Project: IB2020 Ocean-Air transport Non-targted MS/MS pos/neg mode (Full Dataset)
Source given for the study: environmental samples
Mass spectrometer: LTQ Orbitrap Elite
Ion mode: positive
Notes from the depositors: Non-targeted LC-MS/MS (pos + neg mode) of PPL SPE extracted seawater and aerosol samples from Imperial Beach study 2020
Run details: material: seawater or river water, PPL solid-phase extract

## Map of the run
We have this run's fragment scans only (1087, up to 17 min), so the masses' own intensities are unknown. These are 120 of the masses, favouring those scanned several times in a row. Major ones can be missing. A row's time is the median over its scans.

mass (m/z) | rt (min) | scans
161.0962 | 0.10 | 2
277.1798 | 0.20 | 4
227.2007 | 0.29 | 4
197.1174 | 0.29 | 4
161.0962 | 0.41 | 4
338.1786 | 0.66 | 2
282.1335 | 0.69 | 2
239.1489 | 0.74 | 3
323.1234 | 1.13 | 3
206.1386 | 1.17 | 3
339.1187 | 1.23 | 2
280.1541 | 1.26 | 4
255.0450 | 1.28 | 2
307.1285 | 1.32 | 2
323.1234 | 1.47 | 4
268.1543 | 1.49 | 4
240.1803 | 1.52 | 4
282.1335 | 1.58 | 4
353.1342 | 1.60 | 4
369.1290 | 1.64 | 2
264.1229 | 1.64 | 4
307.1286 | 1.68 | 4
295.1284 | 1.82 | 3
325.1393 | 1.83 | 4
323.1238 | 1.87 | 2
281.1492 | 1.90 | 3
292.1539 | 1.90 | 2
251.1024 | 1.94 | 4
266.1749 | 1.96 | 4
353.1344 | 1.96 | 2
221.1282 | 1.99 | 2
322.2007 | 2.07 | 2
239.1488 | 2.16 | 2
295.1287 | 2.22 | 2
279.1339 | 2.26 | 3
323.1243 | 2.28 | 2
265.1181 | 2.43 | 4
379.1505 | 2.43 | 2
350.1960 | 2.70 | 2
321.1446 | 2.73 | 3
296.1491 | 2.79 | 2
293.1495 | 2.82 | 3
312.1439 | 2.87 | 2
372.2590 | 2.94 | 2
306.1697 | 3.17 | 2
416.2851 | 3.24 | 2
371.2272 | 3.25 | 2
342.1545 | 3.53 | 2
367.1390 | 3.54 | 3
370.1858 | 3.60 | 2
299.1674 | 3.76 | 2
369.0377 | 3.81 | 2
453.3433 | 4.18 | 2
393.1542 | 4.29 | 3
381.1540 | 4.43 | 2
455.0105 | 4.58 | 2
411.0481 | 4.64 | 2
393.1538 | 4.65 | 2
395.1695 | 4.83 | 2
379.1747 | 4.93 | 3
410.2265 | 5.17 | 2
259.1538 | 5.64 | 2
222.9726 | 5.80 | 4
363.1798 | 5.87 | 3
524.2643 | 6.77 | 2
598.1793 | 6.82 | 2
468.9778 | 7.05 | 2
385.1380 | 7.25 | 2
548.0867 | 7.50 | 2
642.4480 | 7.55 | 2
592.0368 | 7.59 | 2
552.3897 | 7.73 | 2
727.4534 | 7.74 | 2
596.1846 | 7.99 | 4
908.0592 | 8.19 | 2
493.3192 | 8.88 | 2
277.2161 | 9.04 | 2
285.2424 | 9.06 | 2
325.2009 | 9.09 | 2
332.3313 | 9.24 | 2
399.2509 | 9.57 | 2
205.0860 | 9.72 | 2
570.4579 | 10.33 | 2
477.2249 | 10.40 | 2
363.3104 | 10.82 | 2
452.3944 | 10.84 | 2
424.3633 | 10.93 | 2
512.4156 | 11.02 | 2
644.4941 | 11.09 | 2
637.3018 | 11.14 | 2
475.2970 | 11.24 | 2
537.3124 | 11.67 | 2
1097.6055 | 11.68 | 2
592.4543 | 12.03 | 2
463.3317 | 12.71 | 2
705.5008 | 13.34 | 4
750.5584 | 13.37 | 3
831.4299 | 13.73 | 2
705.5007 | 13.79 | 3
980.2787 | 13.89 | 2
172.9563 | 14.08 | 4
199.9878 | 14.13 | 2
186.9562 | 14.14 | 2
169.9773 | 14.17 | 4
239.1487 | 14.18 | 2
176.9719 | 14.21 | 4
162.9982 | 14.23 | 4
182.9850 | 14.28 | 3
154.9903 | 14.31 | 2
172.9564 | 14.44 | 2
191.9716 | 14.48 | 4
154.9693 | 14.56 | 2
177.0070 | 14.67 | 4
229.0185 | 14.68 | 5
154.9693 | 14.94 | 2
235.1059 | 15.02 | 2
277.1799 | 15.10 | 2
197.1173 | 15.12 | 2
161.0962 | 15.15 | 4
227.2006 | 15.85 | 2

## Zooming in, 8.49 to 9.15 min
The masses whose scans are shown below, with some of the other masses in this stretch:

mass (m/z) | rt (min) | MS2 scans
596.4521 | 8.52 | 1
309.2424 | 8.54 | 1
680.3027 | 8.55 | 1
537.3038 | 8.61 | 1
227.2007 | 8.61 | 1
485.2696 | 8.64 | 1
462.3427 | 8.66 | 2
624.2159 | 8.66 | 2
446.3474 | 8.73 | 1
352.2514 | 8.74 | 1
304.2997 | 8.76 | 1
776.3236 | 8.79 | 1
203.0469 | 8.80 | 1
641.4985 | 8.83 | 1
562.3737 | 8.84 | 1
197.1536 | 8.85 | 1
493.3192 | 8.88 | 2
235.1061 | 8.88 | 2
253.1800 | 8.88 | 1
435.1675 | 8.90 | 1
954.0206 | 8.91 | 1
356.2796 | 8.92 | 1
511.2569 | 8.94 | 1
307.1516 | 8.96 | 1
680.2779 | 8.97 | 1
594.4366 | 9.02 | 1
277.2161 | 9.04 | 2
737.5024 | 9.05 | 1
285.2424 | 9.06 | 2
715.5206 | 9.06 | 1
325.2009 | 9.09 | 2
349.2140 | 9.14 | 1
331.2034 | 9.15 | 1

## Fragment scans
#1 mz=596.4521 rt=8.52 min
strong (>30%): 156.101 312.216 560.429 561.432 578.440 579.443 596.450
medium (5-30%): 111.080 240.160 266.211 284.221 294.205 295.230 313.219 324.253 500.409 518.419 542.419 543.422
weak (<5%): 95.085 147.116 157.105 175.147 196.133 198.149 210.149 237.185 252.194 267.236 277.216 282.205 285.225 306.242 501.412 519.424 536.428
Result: Ion formula C34H62NO7+; adduct and structure open. (p = 0.91).
Peaks: 596.450: C34H62NO7+ precursor; 578.440: C34H60NO6+ (loss of H2O); 560.429: C34H58NO5+ (loss of 2 H2O); 542.419: C34H56NO4+ (loss of 3 H2O); 536.428: C32H58NO5+ (loss of C2H4O2); 518.419: C32H56NO4+ (loss of C2H6O3); 500.409: C32H54NO3+; 324.253: C19H34NO3+; 312.216: C17H30NO4+; 294.205: C17H28NO3+; 284.221: C16H30NO3+; 266.211: C16H28NO2+; 237.185: C15H25O2+; 198.149: C11H20NO2+; 156.101: C8H14NO2+; 111.080: C7H11O+

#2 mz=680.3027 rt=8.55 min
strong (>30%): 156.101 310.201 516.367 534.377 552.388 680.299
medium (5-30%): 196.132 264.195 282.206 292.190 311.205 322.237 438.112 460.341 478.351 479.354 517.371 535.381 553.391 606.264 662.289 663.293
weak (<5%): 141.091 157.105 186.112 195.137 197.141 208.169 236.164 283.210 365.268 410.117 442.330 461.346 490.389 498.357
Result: Neutral losses: H2O to 662.289. By mass alone: 156.101 C8H14NO2+.

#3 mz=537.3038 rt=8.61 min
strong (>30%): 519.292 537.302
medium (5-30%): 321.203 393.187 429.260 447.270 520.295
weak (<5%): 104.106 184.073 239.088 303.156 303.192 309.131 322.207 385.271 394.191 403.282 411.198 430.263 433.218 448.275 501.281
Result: Ion C27H46NaO9+, likely [M+Na]+ of C27H46O9; structure open. (p = 0.96).
Peaks: 537.302: C27H46NaO9+ precursor; 519.292: C27H44NaO8+ (loss of H2O); 447.270: C24H40NaO6+ (loss of C3H6O3); 429.260: C24H38NaO5+ (loss of C3H8O4); 393.187: C19H30NaO7+ (loss of C8H16O2); 321.203: C17H30NaO4+

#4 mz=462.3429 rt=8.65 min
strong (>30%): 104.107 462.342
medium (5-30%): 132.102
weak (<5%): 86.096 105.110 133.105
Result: [M+H]+ of C24H47NO7; a weak lead is LDGCC 14:0, CCCCCCCCCCCCCC(=O)OCC(O)COC(OCC[N+](C)(C)C)C(=O)[O-] or something close to it. (p = 0.63).
Peaks: 462.342: C24H48NO7+ precursor; 132.102: C6H14NO2+; 104.107: C5H14NO+

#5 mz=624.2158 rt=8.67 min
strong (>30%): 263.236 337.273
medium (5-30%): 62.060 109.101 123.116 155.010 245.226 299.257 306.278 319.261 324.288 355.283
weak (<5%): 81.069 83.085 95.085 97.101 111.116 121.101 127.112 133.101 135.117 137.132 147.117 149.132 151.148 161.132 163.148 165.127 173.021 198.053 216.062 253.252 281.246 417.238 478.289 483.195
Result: By mass alone: 123.116 C9H15+, 109.101 C8H13+, 62.060 C2H8NO+.

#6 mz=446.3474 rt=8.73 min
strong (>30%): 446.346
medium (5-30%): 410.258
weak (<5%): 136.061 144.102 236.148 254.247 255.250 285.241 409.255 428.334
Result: Fragments are those of a lyso-DGTS or lyso-DGTA betaine lipid. Mass fits LDGTS 14:0, C24H47NO6, as [M+H]+. Branching and the place of the chain on the backbone are not determined.
Peaks: 446.346: C24H48NO6+ precursor; 285.241: C17H33O3+ (loss of C7H15NO3); 254.247: C16H32NO+ (loss of C8H16O5); 236.148: C10H22NO5+; 144.102: C7H14NO2+

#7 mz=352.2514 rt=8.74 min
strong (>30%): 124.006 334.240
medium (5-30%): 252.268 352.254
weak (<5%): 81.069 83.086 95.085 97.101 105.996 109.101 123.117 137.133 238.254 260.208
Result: Ion C17H38NO4S+, likely [M+H]+ of C17H37NO4S; structure open. (p = 0.99).
Peaks: 334.240: C17H36NO3S+ (loss of H2O); 252.268: C17H34N+; 124.006: C2H6NO3S+; 109.101: C8H13+

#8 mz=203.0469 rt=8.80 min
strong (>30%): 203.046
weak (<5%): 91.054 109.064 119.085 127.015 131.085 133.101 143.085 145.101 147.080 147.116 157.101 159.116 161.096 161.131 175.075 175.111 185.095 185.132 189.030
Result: Tentative composition C8H12O4P+.

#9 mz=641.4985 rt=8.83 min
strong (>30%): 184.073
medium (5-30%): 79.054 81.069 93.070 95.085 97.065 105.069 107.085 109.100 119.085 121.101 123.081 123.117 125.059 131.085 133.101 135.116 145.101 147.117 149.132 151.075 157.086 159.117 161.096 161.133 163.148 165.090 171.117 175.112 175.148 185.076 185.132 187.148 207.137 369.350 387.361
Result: By mass alone: 157.086 C8H13O3+, 149.132 C11H17+, 147.117 C11H15+, 145.101 C11H13+, 135.116 C10H15+, 133.101 C10H13+, 131.085 C10H11+, 125.059 C7H9O2+, 123.117 C9H15+, 121.101 C9H13+, 119.085 C9H11+, 109.100 C8H13+, 107.085 C8H11+, 105.069 C8H9+, 97.065 C6H9O+, 95.085 C7H11+, 93.070 C7H9+, 81.069 C6H9+, 79.054 C6H7+.

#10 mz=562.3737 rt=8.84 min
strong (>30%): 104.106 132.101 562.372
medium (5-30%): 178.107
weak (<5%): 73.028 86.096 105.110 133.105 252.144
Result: [M+H]+ of C32H51NO7; a weak lead is LDGCC 22:6, CCC=CCC=CCC=CCC=CCC=CCC=CCCC(=O)OCC(O)COC(OCC[N+](C)(C)C)C(=O)[O-] or something close to it. (p = 0.66).
Peaks: 562.372: C32H52NO7+ precursor; 178.107: C7H16NO4+; 132.101: C6H14NO2+; 104.106: C5H14NO+

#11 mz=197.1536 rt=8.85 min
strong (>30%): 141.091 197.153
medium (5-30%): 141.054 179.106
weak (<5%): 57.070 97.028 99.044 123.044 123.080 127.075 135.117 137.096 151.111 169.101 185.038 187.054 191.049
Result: Ion C12H21O2+, likely [M+H]+ of C12H20O2; structure open. (p = 0.89).
Peaks: 197.153: C12H21O2+ precursor; 141.091: C8H13O2+ (loss of C4H8); 57.070: C4H9+ (loss of C8H12O2)

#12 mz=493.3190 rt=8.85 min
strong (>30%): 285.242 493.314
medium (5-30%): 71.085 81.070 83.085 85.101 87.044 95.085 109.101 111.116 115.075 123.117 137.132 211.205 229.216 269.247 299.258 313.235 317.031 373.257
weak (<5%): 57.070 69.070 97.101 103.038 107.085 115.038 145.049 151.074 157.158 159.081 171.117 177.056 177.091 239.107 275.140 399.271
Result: Formula candidates: C25H49O7S+ 0.79. Top candidate: [M+H]+ of C25H48O7S. If C25H49O7S+: assigned ions: 373.257 C20H37O6+, 313.235 C18H33O4+, 285.242 C17H33O3+, 269.247 C17H33O2+, 229.216 C14H29O2+, 211.205 C14H27O+, 177.056 C7H13O3S+, 145.049 C6H9O4+, 137.132 C10H17+, 123.117 C9H15+, 115.075 C6H11O2+, 115.038 C5H7O3+, 111.116 C8H15+, 109.101 C8H13+, 107.085 C8H11+, 103.038 C4H7O3+, 95.085 C7H11+, 87.044 C4H7O2+, 85.101 C6H13+, 83.085 C6H11+, 81.070 C6H9+, 71.085 C5H11+, 69.070 C5H9+, 57.070 C4H9+.

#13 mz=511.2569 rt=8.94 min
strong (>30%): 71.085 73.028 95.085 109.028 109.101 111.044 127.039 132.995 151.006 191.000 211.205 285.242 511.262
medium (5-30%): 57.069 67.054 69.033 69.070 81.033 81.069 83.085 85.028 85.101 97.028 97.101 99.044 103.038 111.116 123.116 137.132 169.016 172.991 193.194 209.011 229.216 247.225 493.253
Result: A weak lead: SQMG 14:0, C23H44O11S, [M+H-H2O]+. (p = 0.51).
Peaks: 285.242: C17H33O3+; 247.225: C14H31O3+; 229.216: C14H29O2+; 211.205: C14H27O+; 209.011: C6H9O6S+; 193.194: C14H25+; 191.000: C6H7O5S+; 172.991: C6H5O4S+; 169.016: C4H9O5S+; 151.006: C4H7O4S+; 137.132: C10H17+; 132.995: C4H5O3S+; 127.039: C6H7O3+; 123.116: C9H15+; 111.116: C8H15+; 111.044: C6H7O2+; 109.101: C8H13+; 109.028: C6H5O2+; 103.038: C4H7O3+; 99.044: C5H7O2+; 97.101: C7H13+; 97.028: C5H5O2+; 95.085: C7H11+; 85.101: C6H13+; 85.028: C4H5O2+; 83.085: C6H11+; 81.069: C6H9+; 81.033: C5H5O+; 73.028: C3H5O2+; 71.085: C5H11+; 69.070: C5H9+; 69.033: C4H5O+; 67.054: C5H7+; 57.069: C4H9+

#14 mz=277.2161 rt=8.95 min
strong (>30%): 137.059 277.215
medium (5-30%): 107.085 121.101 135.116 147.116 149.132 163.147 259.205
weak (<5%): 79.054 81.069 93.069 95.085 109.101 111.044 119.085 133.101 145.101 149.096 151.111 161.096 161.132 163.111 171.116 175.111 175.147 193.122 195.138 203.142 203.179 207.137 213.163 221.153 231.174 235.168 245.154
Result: Ion formula C18H29O2+; adduct and structure open. (p = 1.00).
Peaks: 277.215: C18H29O2+ precursor; 259.205: C18H27O+ (loss of H2O); 235.168: C15H23O2+ (loss of C3H6); 231.174: C16H23O+ (loss of C2H6O); 221.153: C14H21O2+ (loss of C4H8); 213.163: C16H21+; 207.137: C13H19O2+ (loss of C5H10); 203.179: C15H23+ (loss of C3H6O2); 203.142: C14H19O+ (loss of C4H10O); 195.138: C12H19O2+ (loss of C6H10); 193.122: C12H17O2+ (loss of C6H12); 175.147: C13H19+ (loss of C5H10O2); 175.111: C12H15O+ (loss of C6H14O); 163.147: C12H19+ (loss of C6H10O2); 163.111: C11H15O+ (loss of C7H14O); 161.132: C12H17+ (loss of C6H12O2); 161.096: C11H13O+ (loss of C7H16O); 151.111: C10H15O+ (loss of C8H14O); 149.132: C11H17+ (loss of C7H12O2); 149.096: C10H13O+ (loss of C8H16O); 147.116: C11H15+ (loss of C7H14O2); 145.101: C11H13+ (loss of C7H16O2); 137.059: C8H9O2+ (loss of C10H20); 135.116: C10H15+ (loss of C8H14O2); 133.101: C10H13+ (loss of C8H16O2); 121.101: C9H13+ (loss of C9H16O2); 119.085: C9H11+ (loss of C9H18O2); 111.044: C6H7O2+ (loss of C12H22); 109.101: C8H13+ (loss of C10H16O2); 107.085: C8H11+ (loss of C10H18O2); 95.085: C7H11+ (loss of C11H18O2); 93.069: C7H9+ (loss of C11H20O2); 81.069: C6H9+ (loss of C12H20O2); 79.054: C6H7+ (loss of C12H22O2)

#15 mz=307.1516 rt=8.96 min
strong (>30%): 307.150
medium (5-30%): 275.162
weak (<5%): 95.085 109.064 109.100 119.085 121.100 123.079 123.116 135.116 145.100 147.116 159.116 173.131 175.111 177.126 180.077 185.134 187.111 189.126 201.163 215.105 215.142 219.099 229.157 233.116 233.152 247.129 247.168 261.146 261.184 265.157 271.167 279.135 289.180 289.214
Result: Tentative composition C15H24NaO5+. This scan alone may not settle the call. (p = 0.71).
Peaks: 307.150: C15H24NaO5+ precursor; 261.146: C14H22NaO3+ (loss of CH2O2); 247.129: C13H20NaO3+ (loss of C2H4O2); 233.152: C15H21O2+; 233.116: C14H17O3+; 219.099: C11H16NaO3+ (loss of C4H8O2); 215.142: C15H19O+; 215.105: C14H15O2+; 189.126: C13H17O+; 187.111: C13H15O+; 180.077: C10H12O3+•; 177.126: C12H17O+ (loss of C3H7NaO4); 175.111: C12H15O+; 173.131: C13H17+; 159.116: C12H15+; 147.116: C11H15+ (loss of C4H9NaO5); 145.100: C11H13+; 135.116: C10H15+ (loss of C5H9NaO5); 123.116: C9H15+ (loss of C6H9NaO5); 123.079: C8H11O+ (loss of C7H13NaO4); 121.100: C9H13+ (loss of C6H11NaO5); 119.085: C9H11+ (loss of C6H13NaO5); 109.100: C8H13+ (loss of C7H11NaO5); 109.064: C7H9O+ (loss of C8H15NaO4); 95.085: C7H11+

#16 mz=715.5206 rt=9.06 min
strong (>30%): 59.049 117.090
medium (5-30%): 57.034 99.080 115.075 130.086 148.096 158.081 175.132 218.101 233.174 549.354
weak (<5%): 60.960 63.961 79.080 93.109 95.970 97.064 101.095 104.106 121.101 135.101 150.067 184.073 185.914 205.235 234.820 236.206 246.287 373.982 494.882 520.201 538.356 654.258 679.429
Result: PPG (12), CC(O)COC(C)COC(C)COC(C)COC(C)COC(C)COC(C)COC(C)COC(C)COC(C)COC(C)COC(C)CO; C36H74O13, [M+H]+. No standard was run. (p = 0.91).
Structure candidates for C36H74O13 [M+H]+, most likely first: PPG (12), CC(O)COC(C)COC(C)COC(C)COC(C)COC(C)COC(C)COC(C)COC(C)COC(C)COC(C)COC(C)CO 0.91; none of these 0.09
Peaks: 233.174: C12H25O4+; 175.132: C9H19O3+; 135.101: C6H15O3+; 117.090: C6H13O2+; 115.075: C6H11O2+; 101.095: C6H13O+; 99.080: C6H11O+; 59.049: C3H7O+; 57.034: C3H5O+

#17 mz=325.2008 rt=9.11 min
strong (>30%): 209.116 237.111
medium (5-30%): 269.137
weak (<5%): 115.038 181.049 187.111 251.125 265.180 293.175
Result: Ion C18H29O5+, likely [M+H]+ of C18H28O5; structure open. (p = 0.82).
Peaks: 269.137: C14H21O5+ (loss of C4H8); 237.111: C13H17O4+ (loss of C5H12O); 209.116: C12H17O3+ (loss of C6H12O2)

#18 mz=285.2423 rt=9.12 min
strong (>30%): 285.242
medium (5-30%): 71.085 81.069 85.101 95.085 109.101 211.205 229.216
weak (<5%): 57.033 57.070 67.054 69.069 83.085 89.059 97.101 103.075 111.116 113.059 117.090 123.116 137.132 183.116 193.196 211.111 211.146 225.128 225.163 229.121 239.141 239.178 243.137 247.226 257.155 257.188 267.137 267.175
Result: Ion formula C17H33O3+; adduct and structure open. (p = 1.00).
Peaks: 285.242: C17H33O3+ precursor; 247.226: C14H31O3+ (loss of C3H2); 229.216: C14H29O2+ (loss of C3H4O); 211.205: C14H27O+ (loss of C3H6O2); 137.132: C10H17+ (loss of C7H16O3); 123.116: C9H15+ (loss of C8H18O3); 117.090: C6H13O2+ (loss of C11H20O); 113.059: C6H9O2+ (loss of C11H24O); 111.116: C8H15+ (loss of C9H18O3); 109.101: C8H13+ (loss of C9H20O3); 103.075: C5H11O2+ (loss of C12H22O); 97.101: C7H13+ (loss of C10H20O3); 95.085: C7H11+ (loss of C10H22O3); 85.101: C6H13+; 83.085: C6H11+; 81.069: C6H9+; 71.085: C5H11+; 69.069: C5H9+; 67.054: C5H7+; 57.070: C4H9+; 57.033: C3H5O+

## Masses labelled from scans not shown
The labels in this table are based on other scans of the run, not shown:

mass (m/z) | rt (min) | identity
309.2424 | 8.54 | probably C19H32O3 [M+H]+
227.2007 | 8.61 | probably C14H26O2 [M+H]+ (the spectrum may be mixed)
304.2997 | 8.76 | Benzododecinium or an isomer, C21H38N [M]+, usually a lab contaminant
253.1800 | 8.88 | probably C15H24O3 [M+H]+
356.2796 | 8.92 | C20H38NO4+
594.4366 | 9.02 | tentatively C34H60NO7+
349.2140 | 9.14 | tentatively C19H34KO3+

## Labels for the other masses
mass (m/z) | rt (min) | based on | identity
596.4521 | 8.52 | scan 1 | C34H62NO7+
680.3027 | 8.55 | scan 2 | unassigned
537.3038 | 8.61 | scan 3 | probably C27H46O9 [M+Na]+
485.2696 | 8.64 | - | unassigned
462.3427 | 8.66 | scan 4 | tentatively LDGCC 14:0 or an isomer, C24H47NO7 [M+H]+
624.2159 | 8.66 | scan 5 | unassigned
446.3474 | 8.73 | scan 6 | LDGTS 14:0, C24H47NO6 [M+H]+
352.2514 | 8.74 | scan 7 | probably C17H37NO4S [M+H]+
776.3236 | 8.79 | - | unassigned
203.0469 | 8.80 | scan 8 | tentatively C8H12O4P+
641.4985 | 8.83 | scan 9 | unassigned
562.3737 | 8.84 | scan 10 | tentatively LDGCC 22:6 or an isomer, C32H51NO7 [M+H]+
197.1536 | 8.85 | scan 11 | probably C12H20O2 [M+H]+
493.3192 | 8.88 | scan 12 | unassigned
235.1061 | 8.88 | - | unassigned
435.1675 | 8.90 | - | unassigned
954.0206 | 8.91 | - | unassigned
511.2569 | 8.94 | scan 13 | tentatively SQMG 14:0, C23H44O11S [M+H-H2O]+
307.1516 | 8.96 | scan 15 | tentatively C15H24NaO5+
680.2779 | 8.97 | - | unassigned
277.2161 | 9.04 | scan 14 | C18H29O2+
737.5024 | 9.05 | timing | probably [M+Na]+ of the molecule that gives 715.5206 (PPG (12)), usually a lab contaminant
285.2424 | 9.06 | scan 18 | C17H33O3+
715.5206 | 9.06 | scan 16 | PPG (12), C36H74O13 [M+H]+, usually a lab contaminant
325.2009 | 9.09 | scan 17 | probably C18H28O5 [M+H]+
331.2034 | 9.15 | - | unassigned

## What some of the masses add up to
- At 9.06 min, 2 masses probably come from one molecule, PPG (12) (C36H74O13), usually a lab contaminant: 715.5206 [M+H]+ and 737.5024 [M+Na]+.